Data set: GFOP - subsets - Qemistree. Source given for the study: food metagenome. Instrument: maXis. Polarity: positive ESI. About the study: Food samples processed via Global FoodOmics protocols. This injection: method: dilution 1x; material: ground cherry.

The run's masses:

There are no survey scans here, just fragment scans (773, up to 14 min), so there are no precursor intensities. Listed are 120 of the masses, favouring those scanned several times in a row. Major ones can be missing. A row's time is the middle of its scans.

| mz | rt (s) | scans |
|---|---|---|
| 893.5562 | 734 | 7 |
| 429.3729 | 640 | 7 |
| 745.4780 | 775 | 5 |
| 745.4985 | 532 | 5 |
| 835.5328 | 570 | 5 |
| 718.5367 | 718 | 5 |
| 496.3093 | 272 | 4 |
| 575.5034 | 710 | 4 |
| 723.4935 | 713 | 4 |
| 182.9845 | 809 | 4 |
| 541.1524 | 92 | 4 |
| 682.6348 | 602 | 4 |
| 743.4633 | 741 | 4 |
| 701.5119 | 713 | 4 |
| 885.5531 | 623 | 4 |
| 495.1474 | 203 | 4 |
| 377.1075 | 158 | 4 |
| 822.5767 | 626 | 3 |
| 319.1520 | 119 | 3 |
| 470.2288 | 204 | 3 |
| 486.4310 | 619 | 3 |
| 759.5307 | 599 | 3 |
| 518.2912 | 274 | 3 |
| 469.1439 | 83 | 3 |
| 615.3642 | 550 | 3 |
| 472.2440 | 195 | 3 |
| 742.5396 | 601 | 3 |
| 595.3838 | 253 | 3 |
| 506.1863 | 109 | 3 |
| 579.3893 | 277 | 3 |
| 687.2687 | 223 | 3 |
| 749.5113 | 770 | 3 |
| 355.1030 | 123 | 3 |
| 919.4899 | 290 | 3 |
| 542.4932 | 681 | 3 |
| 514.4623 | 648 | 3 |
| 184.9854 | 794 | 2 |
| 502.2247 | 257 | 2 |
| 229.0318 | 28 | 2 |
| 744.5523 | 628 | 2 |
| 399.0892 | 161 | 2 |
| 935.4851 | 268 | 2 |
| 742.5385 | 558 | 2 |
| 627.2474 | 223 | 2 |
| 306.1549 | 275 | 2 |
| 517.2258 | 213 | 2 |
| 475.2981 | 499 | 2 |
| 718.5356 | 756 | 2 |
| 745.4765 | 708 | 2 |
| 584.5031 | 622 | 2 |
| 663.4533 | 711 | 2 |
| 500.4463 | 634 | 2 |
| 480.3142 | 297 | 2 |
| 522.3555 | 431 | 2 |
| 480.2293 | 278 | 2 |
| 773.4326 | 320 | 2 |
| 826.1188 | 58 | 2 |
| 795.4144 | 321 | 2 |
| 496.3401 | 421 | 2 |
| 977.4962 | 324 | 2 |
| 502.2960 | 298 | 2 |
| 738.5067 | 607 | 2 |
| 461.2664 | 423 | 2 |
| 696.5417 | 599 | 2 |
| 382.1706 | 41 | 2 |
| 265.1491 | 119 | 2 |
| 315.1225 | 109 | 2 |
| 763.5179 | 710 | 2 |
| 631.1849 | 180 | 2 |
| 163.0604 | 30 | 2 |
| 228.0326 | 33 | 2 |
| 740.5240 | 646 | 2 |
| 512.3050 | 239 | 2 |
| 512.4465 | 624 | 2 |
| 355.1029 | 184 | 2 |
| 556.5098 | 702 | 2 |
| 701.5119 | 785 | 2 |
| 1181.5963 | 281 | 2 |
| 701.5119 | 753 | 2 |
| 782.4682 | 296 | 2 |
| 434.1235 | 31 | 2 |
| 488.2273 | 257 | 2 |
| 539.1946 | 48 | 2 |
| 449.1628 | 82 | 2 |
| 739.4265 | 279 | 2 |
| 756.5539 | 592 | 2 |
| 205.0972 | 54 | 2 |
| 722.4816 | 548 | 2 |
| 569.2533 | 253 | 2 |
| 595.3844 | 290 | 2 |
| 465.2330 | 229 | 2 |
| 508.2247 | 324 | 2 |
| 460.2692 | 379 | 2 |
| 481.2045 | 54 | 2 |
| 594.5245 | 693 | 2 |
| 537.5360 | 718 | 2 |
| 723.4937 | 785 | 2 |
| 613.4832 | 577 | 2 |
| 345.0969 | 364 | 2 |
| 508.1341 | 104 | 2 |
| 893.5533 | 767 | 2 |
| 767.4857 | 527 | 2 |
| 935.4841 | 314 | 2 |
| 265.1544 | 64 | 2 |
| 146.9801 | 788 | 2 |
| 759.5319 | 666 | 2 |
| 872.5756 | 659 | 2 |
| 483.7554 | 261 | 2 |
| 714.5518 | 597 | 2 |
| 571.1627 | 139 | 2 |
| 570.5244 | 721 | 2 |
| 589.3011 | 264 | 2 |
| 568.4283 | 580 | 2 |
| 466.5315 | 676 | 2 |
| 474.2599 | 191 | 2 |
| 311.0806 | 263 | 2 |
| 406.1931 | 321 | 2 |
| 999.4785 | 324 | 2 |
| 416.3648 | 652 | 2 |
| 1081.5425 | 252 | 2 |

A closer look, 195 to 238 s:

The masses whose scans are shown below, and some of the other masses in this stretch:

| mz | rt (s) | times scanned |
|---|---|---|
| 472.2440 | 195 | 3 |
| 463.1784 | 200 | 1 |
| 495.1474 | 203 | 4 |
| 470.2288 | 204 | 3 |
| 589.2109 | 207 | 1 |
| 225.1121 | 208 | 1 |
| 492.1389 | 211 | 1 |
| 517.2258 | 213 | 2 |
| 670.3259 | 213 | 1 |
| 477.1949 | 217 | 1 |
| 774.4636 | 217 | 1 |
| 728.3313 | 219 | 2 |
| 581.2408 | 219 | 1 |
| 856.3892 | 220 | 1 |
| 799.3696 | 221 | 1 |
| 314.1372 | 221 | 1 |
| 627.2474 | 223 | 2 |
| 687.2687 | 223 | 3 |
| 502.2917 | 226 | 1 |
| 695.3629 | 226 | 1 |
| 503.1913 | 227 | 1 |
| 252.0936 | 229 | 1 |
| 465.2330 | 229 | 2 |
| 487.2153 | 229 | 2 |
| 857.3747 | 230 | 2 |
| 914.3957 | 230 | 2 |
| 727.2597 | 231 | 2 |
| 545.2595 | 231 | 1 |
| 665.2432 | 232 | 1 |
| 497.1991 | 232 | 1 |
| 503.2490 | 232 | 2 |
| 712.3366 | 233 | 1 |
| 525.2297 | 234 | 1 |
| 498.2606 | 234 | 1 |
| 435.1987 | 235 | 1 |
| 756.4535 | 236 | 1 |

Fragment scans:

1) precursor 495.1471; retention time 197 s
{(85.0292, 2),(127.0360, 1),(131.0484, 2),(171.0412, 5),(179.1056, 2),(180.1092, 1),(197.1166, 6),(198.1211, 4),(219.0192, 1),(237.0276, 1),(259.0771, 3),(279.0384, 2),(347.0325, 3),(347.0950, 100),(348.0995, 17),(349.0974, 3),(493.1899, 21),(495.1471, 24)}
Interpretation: Likely formula C21H28O12 ([M+Na]+, ion C21H28NaO12+). This scan alone may not settle the call. Estimated probability 0.86.
Peaks:
  m/z 495.1471 C21H28NaO12+ (precursor)
  m/z 347.0950 C12H20NaO10+
  m/z 197.1166 C11H17O3+
  m/z 171.0412 C9H8NaO2+
Candidates for C21H28O12 [M+Na]+, with the chance of each:
  CC1OC(OCC2OC(OC(=O)C=Cc3ccc(O)cc3)C(O)C(O)C2O)C(O)C(O)C1O (0.25)
  not listed (0.75)

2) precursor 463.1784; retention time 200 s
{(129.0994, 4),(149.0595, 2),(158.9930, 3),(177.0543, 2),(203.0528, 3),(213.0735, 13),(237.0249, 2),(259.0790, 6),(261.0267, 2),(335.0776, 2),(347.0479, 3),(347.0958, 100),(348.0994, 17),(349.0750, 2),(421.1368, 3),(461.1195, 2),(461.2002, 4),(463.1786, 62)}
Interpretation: Ion formula probably C18H32NaO12+. Estimated probability 0.77.
Peaks:
  m/z 463.1786 C18H32NaO12+ (precursor)
  m/z 347.0958 C12H20NaO10+
  m/z 259.0790 C9H16NaO7+
  m/z 213.0735 C8H14NaO5+

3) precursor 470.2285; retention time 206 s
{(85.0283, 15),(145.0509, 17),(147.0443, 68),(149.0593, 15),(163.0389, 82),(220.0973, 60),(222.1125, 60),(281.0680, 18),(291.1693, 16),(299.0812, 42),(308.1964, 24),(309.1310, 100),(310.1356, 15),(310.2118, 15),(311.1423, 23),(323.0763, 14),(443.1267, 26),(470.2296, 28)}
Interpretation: Likely Di-caffeoyl-spermidine, O=C(C=Cc1ccc(O)c(O)c1)NCCCCNCCCNC(=O)C=Cc1ccc(O)c(O)c1 (C25H31N3O6, [M+H]+). Estimated probability 0.79.
Peaks:
  m/z 470.2296 C25H32N3O6+ (precursor)
  m/z 311.1423 C23H19O+
  m/z 309.1310 C14H19N3O5+•
  m/z 308.1964 C16H26N3O3+
  m/z 291.1693 C16H23N2O3+
  m/z 281.0680 C16H11NO4+•
  m/z 222.1125 C12H16NO3+
  m/z 220.0973 C12H14NO3+
  m/z 163.0389 C9H7O3+ caffeoyl acylium
  m/z 149.0593 C9H9O2+
  m/z 147.0443 C9H7O2+ coumaroyl acylium
  m/z 85.0283 C4H5O2+
Candidates for C25H31N3O6 [M+H]+, with the chance of each:
  Di-caffeoyl-spermidine, O=C(C=Cc1ccc(O)c(O)c1)NCCCCNCCCNC(=O)C=Cc1ccc(O)c(O)c1 (0.79)
  NCCCN(CCCCNC(=O)C=Cc1ccc(O)c(O)c1)C(=O)C=Cc1ccc(O)c(O)c1 (0.06)
  NCCCCNCCCN(C(=O)C=Cc1ccc(O)c(O)c1)C(=O)C=Cc1ccc(O)c(O)c1 (0.05)
  NCCCCN(CCCNC(=O)C=Cc1ccc(O)c(O)c1)C(=O)C=Cc1ccc(O)c(O)c1 (0.04)
  not listed (0.06)

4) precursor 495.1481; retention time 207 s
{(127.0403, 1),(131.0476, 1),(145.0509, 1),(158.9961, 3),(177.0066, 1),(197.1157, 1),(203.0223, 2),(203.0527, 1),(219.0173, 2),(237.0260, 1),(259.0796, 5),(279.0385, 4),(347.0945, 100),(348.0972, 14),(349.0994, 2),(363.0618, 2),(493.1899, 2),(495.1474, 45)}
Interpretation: Tentatively 1-O-Cinnamoyl-gentiobiose, O=C(C=Cc1ccccc1)OC1OC(COC2OC(CO)C(O)C(O)C2O)C(O)C(O)C1O or a related isomer (C21H28O12, [M+Na]+). Estimated probability 0.64. Class: Cinnamic acids and derivatives.
Peaks:
  m/z 495.1474 C21H28NaO12+ (precursor)
  m/z 347.0945 C12H20NaO10+
  m/z 259.0796 C9H16NaO7+

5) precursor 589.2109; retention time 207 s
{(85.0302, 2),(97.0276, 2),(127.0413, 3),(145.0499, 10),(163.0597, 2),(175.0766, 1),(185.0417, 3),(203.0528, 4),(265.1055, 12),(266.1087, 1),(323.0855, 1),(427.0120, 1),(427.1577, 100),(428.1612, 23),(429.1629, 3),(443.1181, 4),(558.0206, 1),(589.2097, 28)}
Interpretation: Likely formula C24H38O15 ([M+Na]+, ion C24H38NaO15+). Estimated probability 0.75.
Peaks:
  m/z 589.2097 C24H38NaO15+ (precursor)
  m/z 427.1577 C18H28NaO10+
  m/z 203.0528 C6H12NaO6+
  m/z 145.0499 C6H9O4+
Candidates for C24H38O15 [M+Na]+, with the chance of each:
  CC(=CC=CCC(C)C(O)CC(=O)O)C(=O)OCC1OC(OC2(CO)OC(CO)C(O)C2O)C(O)C(O)C1O (0.13)
  not listed (0.87)

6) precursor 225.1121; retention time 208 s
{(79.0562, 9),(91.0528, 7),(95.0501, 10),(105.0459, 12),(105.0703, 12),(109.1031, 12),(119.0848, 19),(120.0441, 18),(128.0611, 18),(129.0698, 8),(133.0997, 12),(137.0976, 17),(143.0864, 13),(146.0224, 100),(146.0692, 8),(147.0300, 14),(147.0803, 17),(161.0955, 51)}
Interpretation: Ion formula probably C12H17O4+. Some main peaks are unassigned, so the spectrum may be mixed.

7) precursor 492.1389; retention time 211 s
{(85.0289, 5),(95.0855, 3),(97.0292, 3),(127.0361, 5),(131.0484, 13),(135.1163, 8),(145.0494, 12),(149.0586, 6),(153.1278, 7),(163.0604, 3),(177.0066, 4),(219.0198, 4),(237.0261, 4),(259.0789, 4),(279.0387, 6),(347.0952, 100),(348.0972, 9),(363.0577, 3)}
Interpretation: Fragments with one fitting formula: 153.1278 C10H17O+, 145.0494 C6H9O4+, 135.1163 C10H15+, 85.0289 C4H5O2+.

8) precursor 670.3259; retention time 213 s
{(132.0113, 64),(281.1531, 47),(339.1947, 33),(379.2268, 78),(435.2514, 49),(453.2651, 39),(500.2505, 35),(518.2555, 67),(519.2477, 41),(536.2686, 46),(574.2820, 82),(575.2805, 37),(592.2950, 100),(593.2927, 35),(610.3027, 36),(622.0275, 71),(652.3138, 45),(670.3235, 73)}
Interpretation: Precursor loses H2O to 652.3138, C2H4O2 to 610.3027.

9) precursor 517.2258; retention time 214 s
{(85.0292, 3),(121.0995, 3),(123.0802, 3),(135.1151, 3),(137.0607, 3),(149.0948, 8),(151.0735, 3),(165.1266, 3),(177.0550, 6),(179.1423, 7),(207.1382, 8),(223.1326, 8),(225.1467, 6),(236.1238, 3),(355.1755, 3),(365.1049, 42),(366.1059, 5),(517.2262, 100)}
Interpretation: Likely formula C22H38O12 ([M+Na]+, ion C22H38NaO12+). Estimated probability 0.98.
Peaks:
  m/z 517.2262 C22H38NaO12+ (precursor)
  m/z 365.1049 C12H22NaO11+
  m/z 355.1755 C18H27O7+
  m/z 225.1467 C11H22NaO3+
  m/z 223.1326 C13H19O3+
  m/z 207.1382 C13H19O2+
  m/z 179.1423 C12H19O+
  m/z 177.0550 C10H9O3+
  m/z 165.1266 C11H17O+
  m/z 151.0735 C7H12NaO2+
  m/z 123.0802 C8H11O+
  m/z 85.0292 C4H5O2+

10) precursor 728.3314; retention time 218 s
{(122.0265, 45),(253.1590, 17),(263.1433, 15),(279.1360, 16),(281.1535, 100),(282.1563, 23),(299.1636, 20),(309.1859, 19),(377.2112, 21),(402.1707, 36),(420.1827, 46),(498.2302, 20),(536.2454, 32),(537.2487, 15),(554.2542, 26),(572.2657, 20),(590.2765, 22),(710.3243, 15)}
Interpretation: Unassigned.

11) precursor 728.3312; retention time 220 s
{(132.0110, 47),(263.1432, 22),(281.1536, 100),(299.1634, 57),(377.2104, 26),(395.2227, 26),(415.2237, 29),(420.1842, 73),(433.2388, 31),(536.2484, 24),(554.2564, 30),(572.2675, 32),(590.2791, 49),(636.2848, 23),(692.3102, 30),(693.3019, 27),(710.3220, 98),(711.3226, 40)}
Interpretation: Precursor loses H2O to 710.3220, 2 H2O to 692.3102.

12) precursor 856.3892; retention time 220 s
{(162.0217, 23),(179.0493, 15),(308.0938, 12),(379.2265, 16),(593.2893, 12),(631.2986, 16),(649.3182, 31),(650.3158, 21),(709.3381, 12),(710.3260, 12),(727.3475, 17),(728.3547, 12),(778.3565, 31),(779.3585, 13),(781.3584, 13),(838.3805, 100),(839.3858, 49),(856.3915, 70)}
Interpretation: Precursor loses C2H5NO2 to 781.3584, C5H7NO3 to 727.3475.

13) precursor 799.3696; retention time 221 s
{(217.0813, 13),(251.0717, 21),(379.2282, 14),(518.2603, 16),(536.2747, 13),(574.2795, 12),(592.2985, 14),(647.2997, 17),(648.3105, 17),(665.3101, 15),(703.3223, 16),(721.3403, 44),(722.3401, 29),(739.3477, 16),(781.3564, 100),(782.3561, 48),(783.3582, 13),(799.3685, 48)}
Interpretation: Precursor loses H2O to 781.3564, C2H4O2 to 739.3477.

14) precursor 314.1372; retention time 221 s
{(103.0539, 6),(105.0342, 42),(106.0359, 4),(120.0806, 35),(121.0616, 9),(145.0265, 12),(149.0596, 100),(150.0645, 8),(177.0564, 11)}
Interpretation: Fragments with one fitting formula: 120.0806 C8H10N+, 103.0539 C8H7+.

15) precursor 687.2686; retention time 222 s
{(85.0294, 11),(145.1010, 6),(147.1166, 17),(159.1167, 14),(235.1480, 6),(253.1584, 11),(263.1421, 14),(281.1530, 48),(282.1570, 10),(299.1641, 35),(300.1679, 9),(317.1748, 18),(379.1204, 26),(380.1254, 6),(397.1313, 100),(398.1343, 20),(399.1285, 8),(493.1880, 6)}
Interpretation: Fragments with one fitting formula: 159.1167 C12H15+, 147.1166 C11H15+, 145.1010 C11H13+. Tentative formulas, best first: C39H40N2NaO8+ 0.09.

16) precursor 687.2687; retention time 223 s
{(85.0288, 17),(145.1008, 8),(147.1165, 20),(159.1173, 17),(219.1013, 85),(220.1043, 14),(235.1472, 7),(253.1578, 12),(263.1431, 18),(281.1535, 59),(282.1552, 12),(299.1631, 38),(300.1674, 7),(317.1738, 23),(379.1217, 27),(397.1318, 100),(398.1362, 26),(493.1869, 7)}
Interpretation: Fragments with one fitting formula: 159.1173 C12H15+, 147.1165 C11H15+, 145.1008 C11H13+, 85.0288 C4H5O2+.

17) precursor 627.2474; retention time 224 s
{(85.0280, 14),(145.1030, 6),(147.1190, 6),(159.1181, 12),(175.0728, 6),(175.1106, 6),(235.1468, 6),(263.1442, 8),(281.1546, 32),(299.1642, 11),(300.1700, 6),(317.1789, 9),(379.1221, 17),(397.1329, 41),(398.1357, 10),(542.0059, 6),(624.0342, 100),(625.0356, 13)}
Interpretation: Fragments with one fitting formula: 85.0280 C4H5O2+.

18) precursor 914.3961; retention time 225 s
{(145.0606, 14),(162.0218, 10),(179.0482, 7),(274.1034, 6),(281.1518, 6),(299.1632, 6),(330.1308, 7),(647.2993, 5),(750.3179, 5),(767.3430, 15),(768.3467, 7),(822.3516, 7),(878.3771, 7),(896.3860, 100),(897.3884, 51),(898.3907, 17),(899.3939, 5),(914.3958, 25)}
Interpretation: Precursor loses H2O to 896.3860. Fragments with one fitting formula: 145.0606 C5H9N2O3+.

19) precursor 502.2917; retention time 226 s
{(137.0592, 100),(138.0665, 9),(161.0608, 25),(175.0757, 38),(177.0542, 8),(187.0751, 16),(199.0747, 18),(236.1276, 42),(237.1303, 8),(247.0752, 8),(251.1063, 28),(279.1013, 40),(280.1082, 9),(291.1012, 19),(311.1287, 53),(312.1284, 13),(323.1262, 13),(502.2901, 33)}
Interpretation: Likely formula C27H39N3O6 ([M+H]+, ion C27H40N3O6+). Estimated probability 0.89. Class: Phenols. This scan alone may not settle the call.
Peaks:
  m/z 502.2901 C27H40N3O6+ (precursor)
  m/z 311.1287 C19H19O4+
  m/z 251.1063 C17H15O2+
  m/z 247.0752 C17H11O2+
  m/z 236.1276 C13H18NO3+
  m/z 199.0747 C13H11O2+
  m/z 187.0751 C12H11O2+
  m/z 177.0542 C10H9O3+
  m/z 175.0757 C11H11O2+
  m/z 138.0665 C6H8N3O+
  m/z 137.0592 C8H9O2+
Candidates for C27H39N3O6 [M+H]+, with the chance of each:
  COc1cc(CCC(=O)NCCCCNCCCNC(=O)CCc2ccc(O)c(OC)c2)ccc1O (in silico) (0.13)
  COc1ccc(CCC(=O)NCCCCNCCCNC(=O)CCc2ccc(OC)c(O)c2)cc1O (in silico) (0.03)
  not listed (0.84)

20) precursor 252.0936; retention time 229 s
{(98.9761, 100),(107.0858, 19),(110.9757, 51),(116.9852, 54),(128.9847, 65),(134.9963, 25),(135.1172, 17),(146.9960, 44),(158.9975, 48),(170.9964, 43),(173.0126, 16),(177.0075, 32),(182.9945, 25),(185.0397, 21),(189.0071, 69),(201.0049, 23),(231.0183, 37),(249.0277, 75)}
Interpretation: Unknown.

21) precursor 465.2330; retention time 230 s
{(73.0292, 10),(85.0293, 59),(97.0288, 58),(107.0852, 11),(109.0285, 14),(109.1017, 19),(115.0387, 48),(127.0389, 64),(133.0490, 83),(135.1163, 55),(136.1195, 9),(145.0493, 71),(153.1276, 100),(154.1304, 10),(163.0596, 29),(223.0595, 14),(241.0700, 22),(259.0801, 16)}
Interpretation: Likely formula C21H36O11 ([M+H]+, ion C21H37O11+). Estimated probability 0.92.
Peaks:
  m/z 259.0801 C11H15O7+
  m/z 241.0700 C11H13O6+
  m/z 223.0595 C11H11O5+
  m/z 163.0596 C6H11O5+
  m/z 153.1276 C10H17O+
  m/z 145.0493 C6H9O4+
  m/z 135.1163 C10H15+
  m/z 133.0490 C5H9O4+
  m/z 127.0389 C6H7O3+
  m/z 115.0387 C5H7O3+
  m/z 109.1017 C8H13+
  m/z 109.0285 C6H5O2+
  m/z 107.0852 C8H11+
  m/z 97.0288 C5H5O2+
  m/z 85.0293 C4H5O2+
  m/z 73.0292 C3H5O2+

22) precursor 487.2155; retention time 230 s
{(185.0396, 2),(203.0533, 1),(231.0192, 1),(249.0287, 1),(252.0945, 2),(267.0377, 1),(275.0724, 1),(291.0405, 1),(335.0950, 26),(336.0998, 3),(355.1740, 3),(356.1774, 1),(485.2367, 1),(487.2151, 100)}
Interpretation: Appears at about the same time as scan 21, and together they fit one molecule, C21H36O11, as [M+H]+ there and [M+Na]+ here. The ion is then C21H36NaO11+.
Peaks:
  m/z 487.2151 C21H36NaO11+ (precursor)
  m/z 355.1740 C18H27O7+
  m/z 335.0950 C11H20NaO10+

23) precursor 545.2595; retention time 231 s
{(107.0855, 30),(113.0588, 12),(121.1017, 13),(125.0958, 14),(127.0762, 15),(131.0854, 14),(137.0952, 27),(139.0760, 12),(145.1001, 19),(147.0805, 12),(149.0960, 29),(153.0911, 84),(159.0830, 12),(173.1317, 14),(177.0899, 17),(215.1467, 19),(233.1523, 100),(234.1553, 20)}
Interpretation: Likely formula C26H40O12 ([M+H]+, ion C26H41O12+). Estimated probability 0.91.
Peaks:
  m/z 177.0899 C11H13O2+
  m/z 173.1317 C13H17+
  m/z 153.0911 C9H13O2+
  m/z 149.0960 C10H13O+
  m/z 147.0805 C10H11O+
  m/z 145.1001 C11H13+
  m/z 139.0760 C8H11O2+
  m/z 137.0952 C9H13O+
  m/z 131.0854 C10H11+
  m/z 127.0762 C7H11O2+
  m/z 125.0958 C8H13O+
  m/z 121.1017 C9H13+
  m/z 113.0588 C6H9O2+
  m/z 107.0855 C8H11+
Candidates for C26H40O12 [M+H]+, with the chance of each:
  CC(C=CC1(O)C(C)=CC(=O)CC1(C)C)=CCOC1OC(COC2OCC(O)(CO)C2O)C(O)C(O)C1O (in silico) (0.11)
  not listed (0.89)

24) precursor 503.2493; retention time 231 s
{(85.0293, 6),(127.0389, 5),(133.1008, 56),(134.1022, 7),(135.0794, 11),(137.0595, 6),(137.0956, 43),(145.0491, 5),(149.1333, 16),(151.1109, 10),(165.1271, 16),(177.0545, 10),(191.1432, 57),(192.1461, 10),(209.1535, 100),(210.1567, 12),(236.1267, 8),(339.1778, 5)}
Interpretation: Tentatively CC1=C(C=CC(C)OC2OC(COC3OCC(O)C(O)C3O)C(O)C(O)C2O)C(C)(C)CC(=O)C1 or a related isomer (C24H38O11, [M+H]+). Estimated probability 0.50. Class: Fatty Acyls.
Peaks:
  m/z 209.1535 C13H21O2+
  m/z 191.1432 C13H19O+
  m/z 177.0545 C10H9O3+
  m/z 165.1271 C11H17O+
  m/z 151.1109 C10H15O+
  m/z 149.1333 C11H17+
  m/z 145.0491 C6H9O4+
  m/z 137.0956 C9H13O+
  m/z 137.0595 C8H9O2+
  m/z 135.0794 C9H11O+
  m/z 133.1008 C10H13+
  m/z 127.0389 C6H7O3+
  m/z 85.0293 C4H5O2+
Candidates for C24H38O11 [M+H]+, with the chance of each:
  CC1=C(C=CC(C)OC2OC(COC3OCC(O)C(O)C3O)C(O)C(O)C2O)C(C)(C)CC(=O)C1 (0.25)
  CC1=CC(=O)CC(C)(C)C1C=CC(C)OC1OC(COC2OC(CO)C(O)C2O)C(O)C(O)C1O (0.07)
  CC1=C(C=CC(C)OC2OC(CO)C(O)C(O)C2OC2OCC(O)(CO)C2O)C(C)(C)CC(=O)C1 (0.05)
  3-Oxo-alpha-ionol 9-[apiosyl-(1->6)-glucoside], CC1=CC(=O)CC(C)(C)C1C=CC(C)OC1OC(COC2OCC(O)(CO)C2O)C(O)C(O)C1O (0.03)
  not listed (0.60)

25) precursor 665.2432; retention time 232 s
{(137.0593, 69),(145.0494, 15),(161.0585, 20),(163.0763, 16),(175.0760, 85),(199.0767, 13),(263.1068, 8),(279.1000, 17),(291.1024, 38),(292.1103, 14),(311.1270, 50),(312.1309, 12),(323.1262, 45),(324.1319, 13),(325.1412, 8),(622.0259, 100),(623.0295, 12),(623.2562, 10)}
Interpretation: Ion formula C32H41O15+; adduct and structure open. Estimated probability 0.99.
Peaks:
  m/z 311.1270 C19H19O4+
  m/z 292.1103 C19H16O3+•
  m/z 291.1024 C19H15O3+
  m/z 263.1068 C18H15O2+
  m/z 175.0760 C11H11O2+
  m/z 145.0494 C6H9O4+
  m/z 137.0593 C8H9O2+

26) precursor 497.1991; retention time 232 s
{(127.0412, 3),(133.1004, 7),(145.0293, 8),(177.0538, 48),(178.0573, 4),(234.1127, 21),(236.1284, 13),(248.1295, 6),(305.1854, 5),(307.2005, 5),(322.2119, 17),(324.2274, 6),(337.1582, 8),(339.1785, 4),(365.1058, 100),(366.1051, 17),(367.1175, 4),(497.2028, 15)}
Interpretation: Likely formula C22H34O11 ([M+Na]+, ion C22H34NaO11+). This scan alone may not settle the call. Estimated probability 0.89.
Peaks:
  m/z 497.2028 C22H34NaO11+ (precursor)
  m/z 365.1058 C12H22NaO11+
  m/z 177.0538 C10H9O3+
  m/z 145.0293 C9H5O2+
  m/z 133.1004 C10H13+

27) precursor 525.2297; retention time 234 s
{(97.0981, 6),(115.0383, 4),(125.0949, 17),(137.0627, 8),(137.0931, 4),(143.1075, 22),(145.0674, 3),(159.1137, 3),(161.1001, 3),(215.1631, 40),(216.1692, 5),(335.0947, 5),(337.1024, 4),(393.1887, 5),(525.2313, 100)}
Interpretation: Comes out with scan 24, and the two masses fit one molecule, C24H38O11, as [M+H]+ there and [M+Na]+ here. That would make the ion C24H38NaO11+.
Peaks:
  m/z 525.2313 C24H38NaO11+ (precursor)
  m/z 393.1887 C19H30NaO7+
  m/z 335.0947 C11H20NaO10+
  m/z 215.1631 C12H23O3+
  m/z 143.1075 C8H15O2+
  m/z 137.0931 C7H14NaO+
  m/z 115.0383 C5H7O3+
Candidates for C24H38O11 [M+Na]+, with the chance of each:
  CC1=C(C=CC(C)OC2OC(COC3OCC(O)C(O)C3O)C(O)C(O)C2O)C(C)(C)CC(=O)C1 (0.15)
  CC(=O)C=CC1=C(C)CC(OC2OC(COC3OCC(O)(CO)C3O)C(O)C(O)C2O)CC1(C)C (0.07)
  not listed (0.78)

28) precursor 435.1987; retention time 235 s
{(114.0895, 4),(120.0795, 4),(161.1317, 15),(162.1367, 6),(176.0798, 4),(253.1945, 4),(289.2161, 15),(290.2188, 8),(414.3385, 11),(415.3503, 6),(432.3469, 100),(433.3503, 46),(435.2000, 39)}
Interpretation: Ion formula probably C21H32NaO8+. Another ion of the same compound would help confirm this. Some main peaks are unassigned, so the spectrum may be mixed.

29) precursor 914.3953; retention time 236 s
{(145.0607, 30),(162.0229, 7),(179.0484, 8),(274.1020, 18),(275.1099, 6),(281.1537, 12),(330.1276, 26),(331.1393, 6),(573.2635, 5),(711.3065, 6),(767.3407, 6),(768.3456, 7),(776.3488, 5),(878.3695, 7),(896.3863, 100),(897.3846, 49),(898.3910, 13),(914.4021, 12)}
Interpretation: Precursor loses H2O to 896.3863. Fragments with one fitting formula: 145.0607 C5H9N2O3+.

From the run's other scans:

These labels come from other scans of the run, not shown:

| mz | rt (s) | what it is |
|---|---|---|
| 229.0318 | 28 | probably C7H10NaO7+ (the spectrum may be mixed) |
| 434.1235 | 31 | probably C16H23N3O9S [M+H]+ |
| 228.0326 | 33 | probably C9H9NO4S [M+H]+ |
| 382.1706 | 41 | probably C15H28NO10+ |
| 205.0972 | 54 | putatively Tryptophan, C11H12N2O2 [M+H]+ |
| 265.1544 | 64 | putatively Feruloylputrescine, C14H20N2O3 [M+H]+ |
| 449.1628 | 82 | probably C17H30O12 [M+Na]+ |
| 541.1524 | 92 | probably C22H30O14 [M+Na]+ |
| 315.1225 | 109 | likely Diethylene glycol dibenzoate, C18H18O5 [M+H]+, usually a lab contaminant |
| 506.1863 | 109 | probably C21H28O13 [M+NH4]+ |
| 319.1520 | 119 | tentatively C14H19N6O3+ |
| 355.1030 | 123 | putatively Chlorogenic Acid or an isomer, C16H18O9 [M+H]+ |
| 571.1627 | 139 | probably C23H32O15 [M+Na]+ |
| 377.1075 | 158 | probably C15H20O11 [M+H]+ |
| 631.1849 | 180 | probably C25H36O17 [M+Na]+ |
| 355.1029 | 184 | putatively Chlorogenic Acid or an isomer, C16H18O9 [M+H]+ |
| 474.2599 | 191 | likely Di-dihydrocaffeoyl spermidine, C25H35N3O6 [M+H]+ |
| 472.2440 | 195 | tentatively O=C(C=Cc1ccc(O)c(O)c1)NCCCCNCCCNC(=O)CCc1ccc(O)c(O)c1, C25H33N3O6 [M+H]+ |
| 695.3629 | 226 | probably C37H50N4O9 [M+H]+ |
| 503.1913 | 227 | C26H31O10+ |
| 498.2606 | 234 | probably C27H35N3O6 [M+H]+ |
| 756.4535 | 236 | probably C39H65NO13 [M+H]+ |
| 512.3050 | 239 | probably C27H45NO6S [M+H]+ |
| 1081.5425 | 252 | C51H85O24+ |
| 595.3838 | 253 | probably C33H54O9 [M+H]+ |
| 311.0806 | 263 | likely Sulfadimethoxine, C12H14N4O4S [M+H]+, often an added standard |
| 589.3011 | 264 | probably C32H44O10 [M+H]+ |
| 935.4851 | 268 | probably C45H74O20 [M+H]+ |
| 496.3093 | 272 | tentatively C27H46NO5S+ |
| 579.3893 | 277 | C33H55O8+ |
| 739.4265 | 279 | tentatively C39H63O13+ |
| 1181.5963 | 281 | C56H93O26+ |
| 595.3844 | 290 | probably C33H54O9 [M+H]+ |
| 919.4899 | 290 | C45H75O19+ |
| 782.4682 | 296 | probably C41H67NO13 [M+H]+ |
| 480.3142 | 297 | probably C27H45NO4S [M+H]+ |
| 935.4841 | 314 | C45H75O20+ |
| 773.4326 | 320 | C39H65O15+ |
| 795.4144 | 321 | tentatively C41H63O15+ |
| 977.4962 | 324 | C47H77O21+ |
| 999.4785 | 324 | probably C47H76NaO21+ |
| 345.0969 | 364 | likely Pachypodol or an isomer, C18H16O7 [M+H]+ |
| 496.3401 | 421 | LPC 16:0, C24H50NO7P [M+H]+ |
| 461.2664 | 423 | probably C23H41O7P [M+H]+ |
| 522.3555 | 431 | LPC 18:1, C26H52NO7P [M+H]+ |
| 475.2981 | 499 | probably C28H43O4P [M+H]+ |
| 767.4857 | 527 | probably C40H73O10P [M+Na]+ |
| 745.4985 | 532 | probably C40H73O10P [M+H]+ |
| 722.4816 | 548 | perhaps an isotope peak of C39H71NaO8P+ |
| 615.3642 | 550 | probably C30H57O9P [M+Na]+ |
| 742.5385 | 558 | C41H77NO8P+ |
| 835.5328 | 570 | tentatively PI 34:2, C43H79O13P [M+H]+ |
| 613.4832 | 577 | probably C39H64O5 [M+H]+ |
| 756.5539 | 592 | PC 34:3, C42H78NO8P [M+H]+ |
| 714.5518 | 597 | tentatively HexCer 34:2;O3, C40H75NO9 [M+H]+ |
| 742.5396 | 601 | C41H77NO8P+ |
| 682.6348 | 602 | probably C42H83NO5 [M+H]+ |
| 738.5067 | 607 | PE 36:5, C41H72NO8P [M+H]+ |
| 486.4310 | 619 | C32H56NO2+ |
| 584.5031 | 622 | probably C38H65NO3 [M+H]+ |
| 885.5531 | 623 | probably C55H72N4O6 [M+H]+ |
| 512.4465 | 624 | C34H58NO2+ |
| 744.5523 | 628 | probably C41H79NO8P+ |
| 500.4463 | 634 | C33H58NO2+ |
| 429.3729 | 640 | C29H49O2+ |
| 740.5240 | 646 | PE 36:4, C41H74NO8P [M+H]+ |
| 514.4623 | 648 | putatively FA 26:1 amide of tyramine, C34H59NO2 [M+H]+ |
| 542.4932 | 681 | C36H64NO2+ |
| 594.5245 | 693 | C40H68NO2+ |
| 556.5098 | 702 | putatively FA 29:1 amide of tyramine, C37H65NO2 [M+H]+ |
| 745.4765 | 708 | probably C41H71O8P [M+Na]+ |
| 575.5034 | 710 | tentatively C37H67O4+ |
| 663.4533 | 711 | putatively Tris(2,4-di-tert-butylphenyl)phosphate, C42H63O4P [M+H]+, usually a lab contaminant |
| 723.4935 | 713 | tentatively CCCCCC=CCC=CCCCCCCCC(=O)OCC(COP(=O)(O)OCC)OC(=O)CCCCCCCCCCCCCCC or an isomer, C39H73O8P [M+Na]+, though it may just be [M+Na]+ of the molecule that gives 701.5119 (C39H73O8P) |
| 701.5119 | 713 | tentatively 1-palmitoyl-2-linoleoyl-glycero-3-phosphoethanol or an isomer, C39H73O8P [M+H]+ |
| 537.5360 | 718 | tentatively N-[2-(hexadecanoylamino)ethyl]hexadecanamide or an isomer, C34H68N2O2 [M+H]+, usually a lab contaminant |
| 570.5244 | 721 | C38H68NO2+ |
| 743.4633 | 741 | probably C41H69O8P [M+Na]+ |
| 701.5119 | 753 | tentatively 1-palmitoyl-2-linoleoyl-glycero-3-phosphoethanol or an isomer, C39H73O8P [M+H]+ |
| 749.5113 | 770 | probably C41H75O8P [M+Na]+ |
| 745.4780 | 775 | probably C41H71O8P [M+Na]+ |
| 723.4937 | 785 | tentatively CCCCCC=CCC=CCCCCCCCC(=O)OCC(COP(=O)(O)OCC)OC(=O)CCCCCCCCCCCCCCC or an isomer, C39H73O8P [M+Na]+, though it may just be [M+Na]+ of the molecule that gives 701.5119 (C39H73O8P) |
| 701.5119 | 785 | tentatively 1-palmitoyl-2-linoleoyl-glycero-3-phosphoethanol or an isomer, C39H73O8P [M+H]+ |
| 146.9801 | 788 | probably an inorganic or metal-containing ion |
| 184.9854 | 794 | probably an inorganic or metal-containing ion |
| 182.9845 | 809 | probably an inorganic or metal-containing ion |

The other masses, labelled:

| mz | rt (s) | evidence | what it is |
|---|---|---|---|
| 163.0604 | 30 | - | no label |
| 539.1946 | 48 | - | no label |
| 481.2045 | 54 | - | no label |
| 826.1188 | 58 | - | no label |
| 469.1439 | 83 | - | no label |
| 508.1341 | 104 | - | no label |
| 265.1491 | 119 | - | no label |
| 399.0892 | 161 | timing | probably [M+Na]+ of the molecule that gives 377.1075 (C15H20O11) |
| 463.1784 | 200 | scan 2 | tentatively C18H32NaO12+ |
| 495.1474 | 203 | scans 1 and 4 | tentatively 1-O-Cinnamoyl-gentiobiose or an isomer, C21H28O12 [M+Na]+ |
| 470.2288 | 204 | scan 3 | likely Di-caffeoyl-spermidine, C25H31N3O6 [M+H]+ |
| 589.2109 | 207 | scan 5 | probably C24H38O15 [M+Na]+ |
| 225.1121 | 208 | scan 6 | tentatively C12H17O4+ (the spectrum may be mixed) |
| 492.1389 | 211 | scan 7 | no label |
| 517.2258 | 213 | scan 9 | probably C22H38O12 [M+Na]+ |
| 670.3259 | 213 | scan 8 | no label |
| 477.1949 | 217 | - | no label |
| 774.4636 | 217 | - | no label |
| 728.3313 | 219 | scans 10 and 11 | no label |
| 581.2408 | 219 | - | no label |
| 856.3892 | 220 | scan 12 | no label |
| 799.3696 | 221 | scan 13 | no label |
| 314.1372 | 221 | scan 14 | no label |
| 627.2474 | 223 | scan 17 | no label |
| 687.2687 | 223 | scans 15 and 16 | no label |
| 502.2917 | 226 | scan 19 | probably C27H39N3O6 [M+H]+ |
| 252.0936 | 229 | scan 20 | no label |
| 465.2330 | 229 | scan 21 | probably C21H36O11 [M+H]+ |
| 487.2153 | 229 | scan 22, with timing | probably [M+Na]+ of the molecule that gives 465.2330 (C21H36O11) |
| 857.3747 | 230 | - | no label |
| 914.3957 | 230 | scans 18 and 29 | no label |
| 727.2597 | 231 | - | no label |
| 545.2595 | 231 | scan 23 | probably C26H40O12 [M+H]+ |
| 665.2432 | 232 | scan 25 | C32H41O15+ |
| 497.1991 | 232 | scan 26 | probably C22H34O11 [M+Na]+ |
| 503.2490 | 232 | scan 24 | tentatively CC1=C(C=CC(C)OC2OC(COC3OCC(O)C(O)C3O)C(O)C(O)C2O)C(C)(C)CC(=O)C1 or an isomer, C24H38O11 [M+H]+ |
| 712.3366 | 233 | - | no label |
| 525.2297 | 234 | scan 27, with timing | probably [M+Na]+ of the molecule that gives 503.2490 (C24H38O11) |
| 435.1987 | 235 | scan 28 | tentatively C21H32NaO8+ (the spectrum may be mixed) |
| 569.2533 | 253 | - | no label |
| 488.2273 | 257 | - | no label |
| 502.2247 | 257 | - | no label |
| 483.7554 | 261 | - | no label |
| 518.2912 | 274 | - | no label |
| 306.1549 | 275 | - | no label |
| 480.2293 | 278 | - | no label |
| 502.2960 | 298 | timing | probably [M+Na]+ of the molecule that gives 480.3142 (C27H45NO4S) |
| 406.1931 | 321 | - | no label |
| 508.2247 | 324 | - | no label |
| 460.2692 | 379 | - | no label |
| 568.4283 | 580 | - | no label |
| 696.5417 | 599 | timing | probably [M+H-H2O]+ of the molecule that gives 714.5518 (tentatively HexCer 34:2;O3) |
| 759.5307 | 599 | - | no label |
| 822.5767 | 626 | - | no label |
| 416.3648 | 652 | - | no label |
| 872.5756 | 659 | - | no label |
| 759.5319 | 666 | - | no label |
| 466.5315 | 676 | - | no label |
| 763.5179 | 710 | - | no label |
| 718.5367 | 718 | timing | probably [M+NH4]+ of the molecule that gives 701.5119 (C39H73O8P) |
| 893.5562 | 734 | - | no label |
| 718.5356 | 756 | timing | probably [M+NH4]+ of the molecule that gives 701.5119 (C39H73O8P) |
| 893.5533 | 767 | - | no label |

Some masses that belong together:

- At 158 s, 2 masses probably come from one molecule, C15H20O11: 377.1075 [M+H]+ and 399.0892 [M+Na]+.
- At 229 s, 2 masses probably come from one molecule, C21H36O11: 465.2330 [M+H]+ and 487.2153 [M+Na]+.
- At 232 s, 2 masses probably come from one molecule, tentatively CC1=C(C=CC(C)OC2OC(COC3OCC(O)C(O)C3O)C(O)C(O)C2O)C(C)(C)CC(=O)C1 or an isomer (C24H38O11): 503.2490 [M+H]+ and 525.2297 [M+Na]+.
- At 297 s, 2 masses probably come from one molecule, C27H45NO4S: 480.3142 [M+H]+ and 502.2960 [M+Na]+.
- At 597 s, 2 masses probably come from one molecule, tentatively HexCer 34:2;O3 (C40H75NO9): 714.5518 [M+H]+ and 696.5417 [M+H-H2O]+.
- At 713 s, 2 masses probably come from one molecule, tentatively 1-palmitoyl-2-linoleoyl-glycero-3-phosphoethanol or an isomer (C39H73O8P): 701.5119 [M+H]+ and 718.5367 [M+NH4]+.
- At 753 s, 2 masses probably come from one molecule, tentatively 1-palmitoyl-2-linoleoyl-glycero-3-phosphoethanol or an isomer (C39H73O8P): 701.5119 [M+H]+ and 718.5356 [M+NH4]+.